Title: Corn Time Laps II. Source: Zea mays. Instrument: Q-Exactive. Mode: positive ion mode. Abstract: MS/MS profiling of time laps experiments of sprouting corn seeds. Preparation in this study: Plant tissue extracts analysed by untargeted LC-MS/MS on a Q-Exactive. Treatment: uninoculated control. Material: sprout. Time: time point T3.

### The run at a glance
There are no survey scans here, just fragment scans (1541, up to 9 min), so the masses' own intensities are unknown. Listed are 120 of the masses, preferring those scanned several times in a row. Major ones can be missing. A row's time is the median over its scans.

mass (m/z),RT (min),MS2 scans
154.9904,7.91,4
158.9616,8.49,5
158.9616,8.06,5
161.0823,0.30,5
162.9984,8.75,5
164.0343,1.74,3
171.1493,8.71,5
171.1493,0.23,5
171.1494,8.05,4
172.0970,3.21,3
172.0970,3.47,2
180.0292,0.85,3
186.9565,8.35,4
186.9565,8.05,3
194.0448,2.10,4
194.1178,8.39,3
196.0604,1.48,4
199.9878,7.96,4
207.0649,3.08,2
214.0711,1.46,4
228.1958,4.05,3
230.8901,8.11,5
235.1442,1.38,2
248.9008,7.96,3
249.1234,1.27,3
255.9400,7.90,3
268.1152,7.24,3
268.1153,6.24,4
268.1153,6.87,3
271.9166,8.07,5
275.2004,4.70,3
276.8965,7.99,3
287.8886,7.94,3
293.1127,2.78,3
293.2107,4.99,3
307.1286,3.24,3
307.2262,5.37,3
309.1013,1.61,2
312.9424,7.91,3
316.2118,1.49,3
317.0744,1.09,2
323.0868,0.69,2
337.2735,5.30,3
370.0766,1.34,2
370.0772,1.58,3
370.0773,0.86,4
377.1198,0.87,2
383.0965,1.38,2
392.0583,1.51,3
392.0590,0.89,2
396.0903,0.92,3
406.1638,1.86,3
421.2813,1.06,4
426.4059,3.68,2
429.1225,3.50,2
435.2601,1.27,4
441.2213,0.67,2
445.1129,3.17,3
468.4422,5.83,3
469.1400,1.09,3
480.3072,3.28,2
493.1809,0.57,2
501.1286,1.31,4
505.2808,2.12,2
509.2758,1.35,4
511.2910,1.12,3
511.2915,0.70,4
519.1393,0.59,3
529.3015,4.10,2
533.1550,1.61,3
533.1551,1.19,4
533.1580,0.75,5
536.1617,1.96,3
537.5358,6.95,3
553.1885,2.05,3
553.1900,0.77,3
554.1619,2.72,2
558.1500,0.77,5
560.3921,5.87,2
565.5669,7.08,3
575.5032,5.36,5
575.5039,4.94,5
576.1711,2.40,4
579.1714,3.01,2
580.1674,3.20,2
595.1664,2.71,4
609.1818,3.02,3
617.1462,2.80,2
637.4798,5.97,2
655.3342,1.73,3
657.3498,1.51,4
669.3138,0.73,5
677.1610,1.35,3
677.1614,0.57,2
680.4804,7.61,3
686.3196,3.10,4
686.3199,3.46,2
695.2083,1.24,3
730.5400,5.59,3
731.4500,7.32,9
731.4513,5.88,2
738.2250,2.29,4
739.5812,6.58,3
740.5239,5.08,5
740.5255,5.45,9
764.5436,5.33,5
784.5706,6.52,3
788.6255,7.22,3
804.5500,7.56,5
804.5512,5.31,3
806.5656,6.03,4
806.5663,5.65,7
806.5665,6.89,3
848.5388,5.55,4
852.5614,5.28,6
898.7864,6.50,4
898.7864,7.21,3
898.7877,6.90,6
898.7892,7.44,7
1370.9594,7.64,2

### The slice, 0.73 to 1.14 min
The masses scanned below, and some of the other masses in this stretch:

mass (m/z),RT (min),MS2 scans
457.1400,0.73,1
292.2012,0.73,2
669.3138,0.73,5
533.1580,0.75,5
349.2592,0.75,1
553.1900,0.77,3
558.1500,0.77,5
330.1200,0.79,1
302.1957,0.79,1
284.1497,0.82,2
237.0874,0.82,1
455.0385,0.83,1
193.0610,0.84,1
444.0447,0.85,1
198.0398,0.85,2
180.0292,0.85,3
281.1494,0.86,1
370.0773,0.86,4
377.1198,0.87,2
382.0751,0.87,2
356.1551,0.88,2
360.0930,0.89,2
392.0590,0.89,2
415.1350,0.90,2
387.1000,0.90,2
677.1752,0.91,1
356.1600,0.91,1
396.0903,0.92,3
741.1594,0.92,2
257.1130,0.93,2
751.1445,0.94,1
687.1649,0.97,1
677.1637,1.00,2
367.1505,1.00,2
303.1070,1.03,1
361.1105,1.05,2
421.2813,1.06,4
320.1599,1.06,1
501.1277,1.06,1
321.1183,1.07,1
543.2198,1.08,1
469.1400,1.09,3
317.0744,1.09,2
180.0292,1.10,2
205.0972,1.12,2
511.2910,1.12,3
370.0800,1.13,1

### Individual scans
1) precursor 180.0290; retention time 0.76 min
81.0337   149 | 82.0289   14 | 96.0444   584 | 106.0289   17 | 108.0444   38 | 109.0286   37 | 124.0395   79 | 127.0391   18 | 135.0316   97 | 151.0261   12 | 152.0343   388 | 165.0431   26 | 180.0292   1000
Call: Composition C8H6NO4+; not identified further. (p = 0.99).
Possible structures for C8H5NO4 [M+H]+ (probability): 0.28 7-hydroxy-4H-1,4-benzoxazine-2,3-dione, O=c1[nH]c2ccc(O)cc2oc1=O | 0.72 none of these
Peak formulas, by exact mass: 81.0337: C5H5O+ | 96.0444: C5H6NO+ | 108.0444: C6H6NO+ | 109.0286: C6H5O2+ | 124.0395: C6H6NO2+ | 135.0316: C7H5NO2+• | 152.0343: C7H6NO3+ | 180.0292: C8H6NO4+ precursor

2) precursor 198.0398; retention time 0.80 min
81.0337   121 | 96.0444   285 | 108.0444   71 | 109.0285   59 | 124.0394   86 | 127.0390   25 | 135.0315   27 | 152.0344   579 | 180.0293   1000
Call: Composition C8H8NO5+; not identified further. (p = 1.00).
Peak formulas, by exact mass: 81.0337: C5H5O+ | 96.0444: C5H6NO+ | 108.0444: C6H6NO+ | 109.0285: C6H5O2+ | 124.0394: C6H6NO2+ | 152.0344: C7H6NO3+ | 180.0293: C8H6NO4+

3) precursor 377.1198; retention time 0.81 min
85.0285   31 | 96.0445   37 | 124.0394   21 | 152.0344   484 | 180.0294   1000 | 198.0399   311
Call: Ion C14H21N2O10+, likely [M+NH4]+ of C14H17NO10; structure open. (p = 0.91).
Possible structures for C14H17NO10 [M+NH4]+ (probability): 0.38 TRIBOA-glucoside, O=C1C(OC2OC(CO)C(O)C(O)C2O)Oc2cc(O)ccc2N1O | 0.03 Triglochinin, N#CC(OC1OC(CO)C(O)C(O)C1O)=C(C=CC(=O)O)CC(=O)O | 0.59 none of these
Peak formulas, by exact mass: 152.0344: C7H6NO3+ | 180.0294: C8H6NO4+ | 198.0399: C8H8NO5+

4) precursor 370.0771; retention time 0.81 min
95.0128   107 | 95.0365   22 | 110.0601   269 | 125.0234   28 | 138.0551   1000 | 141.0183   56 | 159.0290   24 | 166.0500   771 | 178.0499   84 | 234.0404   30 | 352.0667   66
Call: Composition C15H16NO10+; not identified further. (p = 0.97).
Peak formulas, by exact mass: 95.0128: C5H3O2+ | 110.0601: C6H8NO+ | 138.0551: C7H8NO2+ | 141.0183: C6H5O4+ | 166.0500: C8H8NO3+ | 178.0499: C9H8NO3+ | 352.0667: C15H14NO9+

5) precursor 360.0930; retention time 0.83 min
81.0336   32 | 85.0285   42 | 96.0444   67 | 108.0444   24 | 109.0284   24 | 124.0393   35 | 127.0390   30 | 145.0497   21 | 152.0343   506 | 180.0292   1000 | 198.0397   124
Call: Appears at about the same time as scan 3, and together they fit one molecule, C14H17NO10, as [M+NH4]+ there and [M+H]+ here. So this ion is probably C14H18NO10+.
Peak formulas, by exact mass: 85.0285: C4H5O2+ | 96.0444: C5H6NO+ | 152.0343: C7H6NO3+ | 180.0292: C8H6NO4+ | 198.0397: C8H8NO5+

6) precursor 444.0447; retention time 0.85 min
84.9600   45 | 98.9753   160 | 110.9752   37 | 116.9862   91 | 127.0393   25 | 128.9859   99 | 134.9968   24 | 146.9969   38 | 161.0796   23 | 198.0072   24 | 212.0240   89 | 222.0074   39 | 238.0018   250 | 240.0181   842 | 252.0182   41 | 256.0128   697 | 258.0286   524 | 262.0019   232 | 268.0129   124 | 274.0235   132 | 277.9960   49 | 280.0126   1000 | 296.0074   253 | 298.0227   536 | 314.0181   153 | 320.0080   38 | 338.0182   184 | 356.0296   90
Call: Likely metal adduct ion. (p = 0.55)

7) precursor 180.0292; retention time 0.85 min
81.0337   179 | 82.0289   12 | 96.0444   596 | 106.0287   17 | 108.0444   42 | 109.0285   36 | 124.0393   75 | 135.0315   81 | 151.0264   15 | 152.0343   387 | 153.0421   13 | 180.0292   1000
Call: Composition C8H6NO4+; not identified further. (p = 0.99).
Possible structures for C8H5NO4 [M+H]+ (probability): 0.28 7-hydroxy-4H-1,4-benzoxazine-2,3-dione, O=c1[nH]c2ccc(O)cc2oc1=O | 0.72 none of these
Peak formulas, by exact mass: 81.0337: C5H5O+ | 96.0444: C5H6NO+ | 108.0444: C6H6NO+ | 109.0285: C6H5O2+ | 124.0393: C6H6NO2+ | 135.0315: C7H5NO2+• | 152.0343: C7H6NO3+ | 180.0292: C8H6NO4+ precursor

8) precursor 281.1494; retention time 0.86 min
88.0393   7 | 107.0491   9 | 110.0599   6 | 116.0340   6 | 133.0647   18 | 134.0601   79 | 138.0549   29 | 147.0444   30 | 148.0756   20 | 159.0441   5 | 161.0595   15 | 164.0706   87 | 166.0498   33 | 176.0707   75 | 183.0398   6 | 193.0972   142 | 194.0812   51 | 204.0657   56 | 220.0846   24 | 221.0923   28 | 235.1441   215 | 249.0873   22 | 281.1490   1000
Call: Tentative composition C14H21N2O4+. (p = 0.65).
Possible structures for C14H20N2O4 [M+H]+ (probability): 0.18 CC(C)NCC(=O)NC(Cc1ccc(O)cc1)C(=O)O | 0.82 none of these
Peak formulas, by exact mass: 107.0491: C7H7O+ | 133.0647: C9H9O+ | 134.0601: C8H8NO+ | 138.0549: C7H8NO2+ | 147.0444: C9H7O2+ | 148.0756: C9H10NO+ | 161.0595: C10H9O2+ | 164.0706: C9H10NO2+ | 166.0498: C8H8NO3+ | 176.0707: C10H10NO2+ | 193.0972: C10H13N2O2+ | 194.0812: C10H12NO3+ | 204.0657: C11H10NO3+ | 220.0846: C11H12N2O3+• | 221.0923: C11H13N2O3+ | 235.1441: C13H19N2O2+ | 281.1490: C14H21N2O4+ precursor

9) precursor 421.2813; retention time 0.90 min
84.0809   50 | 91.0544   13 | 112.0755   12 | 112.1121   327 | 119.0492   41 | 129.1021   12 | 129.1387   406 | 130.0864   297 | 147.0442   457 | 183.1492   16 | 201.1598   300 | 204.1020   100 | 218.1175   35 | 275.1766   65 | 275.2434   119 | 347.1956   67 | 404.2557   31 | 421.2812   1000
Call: Ion C22H37N4O4+, likely [M+H]+ of C22H36N4O4; structure open. (p = 0.89).
Peak formulas, by exact mass: 84.0809: C5H10N+ | 112.1121: C7H14N+ | 119.0492: C8H7O+ | 129.1387: C7H17N2+ | 130.0864: C6H12NO2+ | 147.0442: C9H7O2+ | 201.1598: C10H21N2O2+ | 204.1020: C12H14NO2+ | 218.1175: C13H16NO2+ | 275.1766: C16H23N2O2+ | 275.2434: C13H31N4O2+ | 347.1956: C19H27N2O4+ | 404.2557: C22H34N3O4+ | 421.2812: C22H37N4O4+ precursor

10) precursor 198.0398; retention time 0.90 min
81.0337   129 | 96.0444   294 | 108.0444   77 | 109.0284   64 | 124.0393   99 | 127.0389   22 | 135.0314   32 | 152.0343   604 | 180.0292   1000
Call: Composition C8H8NO5+; not identified further. (p = 1.00).
Peak formulas, by exact mass: 81.0337: C5H5O+ | 96.0444: C5H6NO+ | 108.0444: C6H6NO+ | 109.0284: C6H5O2+ | 124.0393: C6H6NO2+ | 152.0343: C7H6NO3+ | 180.0292: C8H6NO4+

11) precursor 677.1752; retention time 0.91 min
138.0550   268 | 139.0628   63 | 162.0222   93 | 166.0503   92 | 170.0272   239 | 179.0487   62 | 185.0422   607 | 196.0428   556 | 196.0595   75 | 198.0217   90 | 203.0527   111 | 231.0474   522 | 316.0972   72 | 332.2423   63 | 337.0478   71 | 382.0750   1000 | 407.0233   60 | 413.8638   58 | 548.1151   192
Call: Level 4: C22H37N4O16PS | [M+H]+.
Peak formulas, by exact mass: 138.0550: C7H8NO2+ | 166.0503: C8H8NO3+ | 170.0272: C7H8NO2S+ | 185.0422: C12H9S+ | 196.0428: C9H10NO2S+

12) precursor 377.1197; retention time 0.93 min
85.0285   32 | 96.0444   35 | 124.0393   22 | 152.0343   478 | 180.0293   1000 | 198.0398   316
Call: Level 3: related to the [M+NH4]+ ion of HMBOA + O-Hex, COc1ccc2c(c1)OC(OC1OC(CO)C(O)C(O)C1O)C(=O)N2, with +O -CH2 (+1.9793 Da). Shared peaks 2, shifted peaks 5. So [M+NH4]+ of C14H17NO10.
Peak formulas, by exact mass: 85.0285: C4H5O2+ | 124.0393: C6H6NO2+ | 152.0343: C7H6NO3+ | 180.0293: C8H6NO4+ | 198.0398: C8H8NO5+

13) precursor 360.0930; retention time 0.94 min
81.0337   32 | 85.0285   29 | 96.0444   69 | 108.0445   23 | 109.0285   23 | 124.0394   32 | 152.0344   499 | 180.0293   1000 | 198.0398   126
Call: Comes out with scan 3, and the two masses fit one molecule, C14H17NO10, as [M+NH4]+ there and [M+H]+ here. That would make the ion C14H18NO10+.
Peak formulas, by exact mass: 96.0444: C5H6NO+ | 152.0344: C7H6NO3+ | 180.0293: C8H6NO4+ | 198.0398: C8H8NO5+

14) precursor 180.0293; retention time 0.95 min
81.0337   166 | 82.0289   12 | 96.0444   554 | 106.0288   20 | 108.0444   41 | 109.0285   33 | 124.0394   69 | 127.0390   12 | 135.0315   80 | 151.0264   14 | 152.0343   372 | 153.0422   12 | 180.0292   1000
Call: Composition C8H6NO4+; not identified further. (p = 0.99).
Possible structures for C8H5NO4 [M+H]+ (probability): 0.28 7-hydroxy-4H-1,4-benzoxazine-2,3-dione, O=c1[nH]c2ccc(O)cc2oc1=O | 0.72 none of these
Peak formulas, by exact mass: 81.0337: C5H5O+ | 96.0444: C5H6NO+ | 108.0444: C6H6NO+ | 109.0285: C6H5O2+ | 124.0394: C6H6NO2+ | 135.0315: C7H5NO2+• | 152.0343: C7H6NO3+ | 180.0292: C8H6NO4+ precursor

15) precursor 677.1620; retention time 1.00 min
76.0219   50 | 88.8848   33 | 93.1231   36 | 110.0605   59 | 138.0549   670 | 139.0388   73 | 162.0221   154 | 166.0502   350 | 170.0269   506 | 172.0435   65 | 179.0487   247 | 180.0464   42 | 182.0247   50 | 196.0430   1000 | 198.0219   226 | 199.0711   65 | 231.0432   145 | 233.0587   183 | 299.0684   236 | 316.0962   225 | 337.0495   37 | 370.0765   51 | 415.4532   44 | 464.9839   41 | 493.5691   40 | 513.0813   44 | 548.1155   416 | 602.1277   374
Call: Losses from the precursor: C2H5NO2 to 602.1277. Low-mass fragments fit 110.0605 C6H8NO+.

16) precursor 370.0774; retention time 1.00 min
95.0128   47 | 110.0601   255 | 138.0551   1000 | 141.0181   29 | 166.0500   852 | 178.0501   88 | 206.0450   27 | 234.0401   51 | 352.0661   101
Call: Ion C15H16NO10+, likely [M+H]+ of C15H15NO10; structure open. (p = 0.78).
Peak formulas, by exact mass: 95.0128: C5H3O2+ | 110.0601: C6H8NO+ | 138.0551: C7H8NO2+ | 166.0500: C8H8NO3+ | 178.0501: C9H8NO3+ | 234.0401: C11H8NO5+ | 352.0661: C15H14NO9+

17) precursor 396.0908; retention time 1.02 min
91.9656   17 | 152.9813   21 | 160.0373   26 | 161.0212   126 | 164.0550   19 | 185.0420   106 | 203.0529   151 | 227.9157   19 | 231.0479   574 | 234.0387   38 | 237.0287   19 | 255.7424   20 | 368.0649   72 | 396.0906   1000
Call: Likely DIMBOA + O-Hex, COc1ccc2c(c1)OC(OC1OC(CO)C(O)C(O)C1O)C(=O)N2O or a close isomer (C15H19NO10, [M+Na]+). (p = 0.85). Likely class: Organooxygen compounds.
Peak formulas, by exact mass: 160.0373: C7H7NNaO2+ | 161.0212: C7H6NaO3+ | 185.0420: C6H10NaO5+ | 203.0529: C6H12NaO6+ | 231.0479: C7H12NaO7+ | 234.0387: C11H8NO5+ | 396.0906: C15H19NNaO10+ precursor

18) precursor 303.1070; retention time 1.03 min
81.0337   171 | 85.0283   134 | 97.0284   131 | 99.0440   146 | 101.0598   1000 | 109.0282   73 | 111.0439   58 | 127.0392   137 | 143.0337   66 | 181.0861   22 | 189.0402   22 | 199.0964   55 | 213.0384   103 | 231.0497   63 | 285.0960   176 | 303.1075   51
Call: Composition C13H19O8+; not identified further. This ion alone may not settle the call. (p = 0.97).
Peak formulas, by exact mass: 81.0337: C5H5O+ | 85.0283: C4H5O2+ | 97.0284: C5H5O2+ | 99.0440: C5H7O2+ | 101.0598: C5H9O2+ | 109.0282: C6H5O2+ | 111.0439: C6H7O2+ | 127.0392: C6H7O3+ | 143.0337: C6H7O4+ | 199.0964: C10H15O4+ | 213.0384: C9H9O6+ | 231.0497: C9H11O7+ | 285.0960: C13H17O7+ | 303.1075: C13H19O8+ precursor

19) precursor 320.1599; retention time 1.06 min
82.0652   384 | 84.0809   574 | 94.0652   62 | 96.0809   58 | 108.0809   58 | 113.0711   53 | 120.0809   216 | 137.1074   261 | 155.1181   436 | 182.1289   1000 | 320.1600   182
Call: C16H22N3O4+ fits the precursor's mass; [M+H]+ of C16H21N3O4. Structure not assigned.
Peak formulas, by exact mass: 82.0652: C5H8N+ | 84.0809: C5H10N+ | 94.0652: C6H8N+ | 96.0809: C6H10N+ | 108.0809: C7H10N+ | 113.0711: C5H9N2O+ | 120.0809: C8H10N+ | 137.1074: C8H13N2+ | 155.1181: C8H15N2O+ | 182.1289: C9H16N3O+ | 320.1600: C16H22N3O4+ precursor

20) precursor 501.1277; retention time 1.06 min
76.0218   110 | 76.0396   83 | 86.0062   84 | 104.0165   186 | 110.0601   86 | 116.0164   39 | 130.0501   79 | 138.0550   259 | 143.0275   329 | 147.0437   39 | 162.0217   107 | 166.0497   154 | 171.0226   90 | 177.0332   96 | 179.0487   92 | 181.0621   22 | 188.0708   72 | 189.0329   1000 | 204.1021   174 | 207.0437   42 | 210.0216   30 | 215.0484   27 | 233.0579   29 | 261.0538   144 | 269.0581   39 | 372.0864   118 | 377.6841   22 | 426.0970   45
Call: Tentative composition C19H25N4O10S+. (p = 0.64).
Peak formulas, by exact mass: 76.0218: C2H6NS+ | 76.0396: C2H6NO2+ | 86.0062: C3H4NS+ | 104.0165: C3H6NOS+ | 110.0601: C6H8NO+ | 130.0501: C5H8NO3+ | 138.0550: C7H8NO2+ | 143.0275: C5H7N2OS+ | 162.0217: C5H8NO3S+ | 166.0497: C8H8NO3+ | 188.0708: C11H10NO2+ | 204.1021: C12H14NO2+ | 372.0864: C14H18N3O7S+ | 426.0970: C17H20N3O8S+

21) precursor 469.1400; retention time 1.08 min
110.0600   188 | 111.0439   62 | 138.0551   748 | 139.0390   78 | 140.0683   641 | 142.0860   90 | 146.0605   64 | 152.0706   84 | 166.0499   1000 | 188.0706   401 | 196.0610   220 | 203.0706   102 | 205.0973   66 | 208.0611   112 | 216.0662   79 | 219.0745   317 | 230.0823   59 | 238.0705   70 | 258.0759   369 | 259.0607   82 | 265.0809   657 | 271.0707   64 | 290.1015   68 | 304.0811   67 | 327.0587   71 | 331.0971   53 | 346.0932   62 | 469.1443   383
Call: Low-mass fragments fit 139.0390 C7H7O3+, 138.0551 C7H8NO2+.

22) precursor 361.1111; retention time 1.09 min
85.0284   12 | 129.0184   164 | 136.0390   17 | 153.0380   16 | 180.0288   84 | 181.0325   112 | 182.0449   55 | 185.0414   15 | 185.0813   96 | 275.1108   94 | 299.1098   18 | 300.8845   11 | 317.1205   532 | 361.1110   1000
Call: Ion C13H22NaO10+, likely [M+Na]+ of C13H22O10; structure open. A better scan would help confirm this. (p = 0.89).
Peak formulas, by exact mass: 129.0184: C5H5O4+ | 185.0813: C9H13O4+ | 275.1108: C10H20NaO7+ | 317.1205: C12H22NaO8+ | 361.1110: C13H22NaO10+ precursor

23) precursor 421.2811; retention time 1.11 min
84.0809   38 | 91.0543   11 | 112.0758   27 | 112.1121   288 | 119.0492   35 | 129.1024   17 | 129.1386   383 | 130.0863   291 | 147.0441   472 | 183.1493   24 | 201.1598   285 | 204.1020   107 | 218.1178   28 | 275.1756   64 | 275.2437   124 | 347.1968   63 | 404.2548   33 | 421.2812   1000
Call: Composition C22H37N4O4+; not identified further. (p = 0.98).
Peak formulas, by exact mass: 84.0809: C5H10N+ | 112.0758: C6H10NO+ | 112.1121: C7H14N+ | 119.0492: C8H7O+ | 129.1386: C7H17N2+ | 130.0863: C6H12NO2+ | 147.0441: C9H7O2+ | 183.1493: C10H19N2O+ | 201.1598: C10H21N2O2+ | 204.1020: C12H14NO2+ | 218.1178: C13H16NO2+ | 275.1756: C16H23N2O2+ | 275.2437: C13H31N4O2+ | 347.1968: C19H27N2O4+ | 404.2548: C22H34N3O4+ | 421.2812: C22H37N4O4+ precursor

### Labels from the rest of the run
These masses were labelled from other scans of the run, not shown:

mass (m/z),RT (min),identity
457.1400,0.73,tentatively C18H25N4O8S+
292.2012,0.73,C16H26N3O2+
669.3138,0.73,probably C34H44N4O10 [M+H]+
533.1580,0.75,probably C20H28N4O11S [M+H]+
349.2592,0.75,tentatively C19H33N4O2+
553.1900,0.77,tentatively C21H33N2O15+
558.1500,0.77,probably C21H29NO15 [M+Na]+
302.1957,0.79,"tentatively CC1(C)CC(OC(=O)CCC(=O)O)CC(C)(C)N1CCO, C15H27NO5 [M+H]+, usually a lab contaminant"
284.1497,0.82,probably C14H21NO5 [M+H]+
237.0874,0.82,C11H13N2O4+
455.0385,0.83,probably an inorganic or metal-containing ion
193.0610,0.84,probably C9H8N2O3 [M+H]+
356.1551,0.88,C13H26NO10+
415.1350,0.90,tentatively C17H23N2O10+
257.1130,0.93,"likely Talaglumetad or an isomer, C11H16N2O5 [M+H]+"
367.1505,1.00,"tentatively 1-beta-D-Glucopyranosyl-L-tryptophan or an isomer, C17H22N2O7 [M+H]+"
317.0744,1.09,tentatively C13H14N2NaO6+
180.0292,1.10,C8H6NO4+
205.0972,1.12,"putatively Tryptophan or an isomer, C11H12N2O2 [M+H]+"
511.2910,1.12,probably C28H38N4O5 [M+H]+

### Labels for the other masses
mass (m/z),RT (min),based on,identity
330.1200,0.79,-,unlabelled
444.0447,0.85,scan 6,probably a metal adduct ion
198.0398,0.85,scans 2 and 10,C8H8NO5+
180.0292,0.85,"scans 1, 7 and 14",C8H6NO4+
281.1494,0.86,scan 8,tentatively C14H21N2O4+
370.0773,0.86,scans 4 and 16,probably C15H15NO10 [M+H]+
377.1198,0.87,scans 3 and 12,probably C14H17NO10 [M+NH4]+
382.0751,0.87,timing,probably [M+Na]+ of the molecule that gives 377.1198 (C14H17NO10)
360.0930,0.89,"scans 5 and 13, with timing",probably [M+H]+ of the molecule that gives 377.1198 (C14H17NO10)
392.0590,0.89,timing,probably [M+Na]+ of the molecule that gives 370.0773 (C15H15NO10)
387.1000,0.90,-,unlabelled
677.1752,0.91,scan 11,probably C22H37N4O16PS [M+H]+
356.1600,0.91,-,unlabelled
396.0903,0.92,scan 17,"likely DIMBOA + O-Hex or an isomer, C15H19NO10 [M+Na]+"
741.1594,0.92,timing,probably [2M+Na]+ of the molecule that gives 377.1198 (C14H17NO10)
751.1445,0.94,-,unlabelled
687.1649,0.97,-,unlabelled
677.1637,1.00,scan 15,unlabelled
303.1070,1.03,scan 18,probably C13H19O8+
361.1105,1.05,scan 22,probably C13H22O10 [M+Na]+
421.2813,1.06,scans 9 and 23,probably C22H36N4O4 [M+H]+
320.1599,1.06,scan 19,probably C16H21N3O4 [M+H]+
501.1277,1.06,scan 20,tentatively C19H25N4O10S+
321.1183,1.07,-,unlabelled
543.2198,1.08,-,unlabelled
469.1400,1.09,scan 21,unlabelled
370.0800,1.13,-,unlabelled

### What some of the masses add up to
- At 0.86 min, 2 masses probably come from one molecule, C15H15NO10: 370.0773 [M+H]+ and 392.0590 [M+Na]+.
- At 0.87 min, 4 masses probably come from one molecule, C14H17NO10: 377.1198 [M+NH4]+, 360.0930 [M+H]+, 382.0751 [M+Na]+ and 741.1594 [2M+Na]+.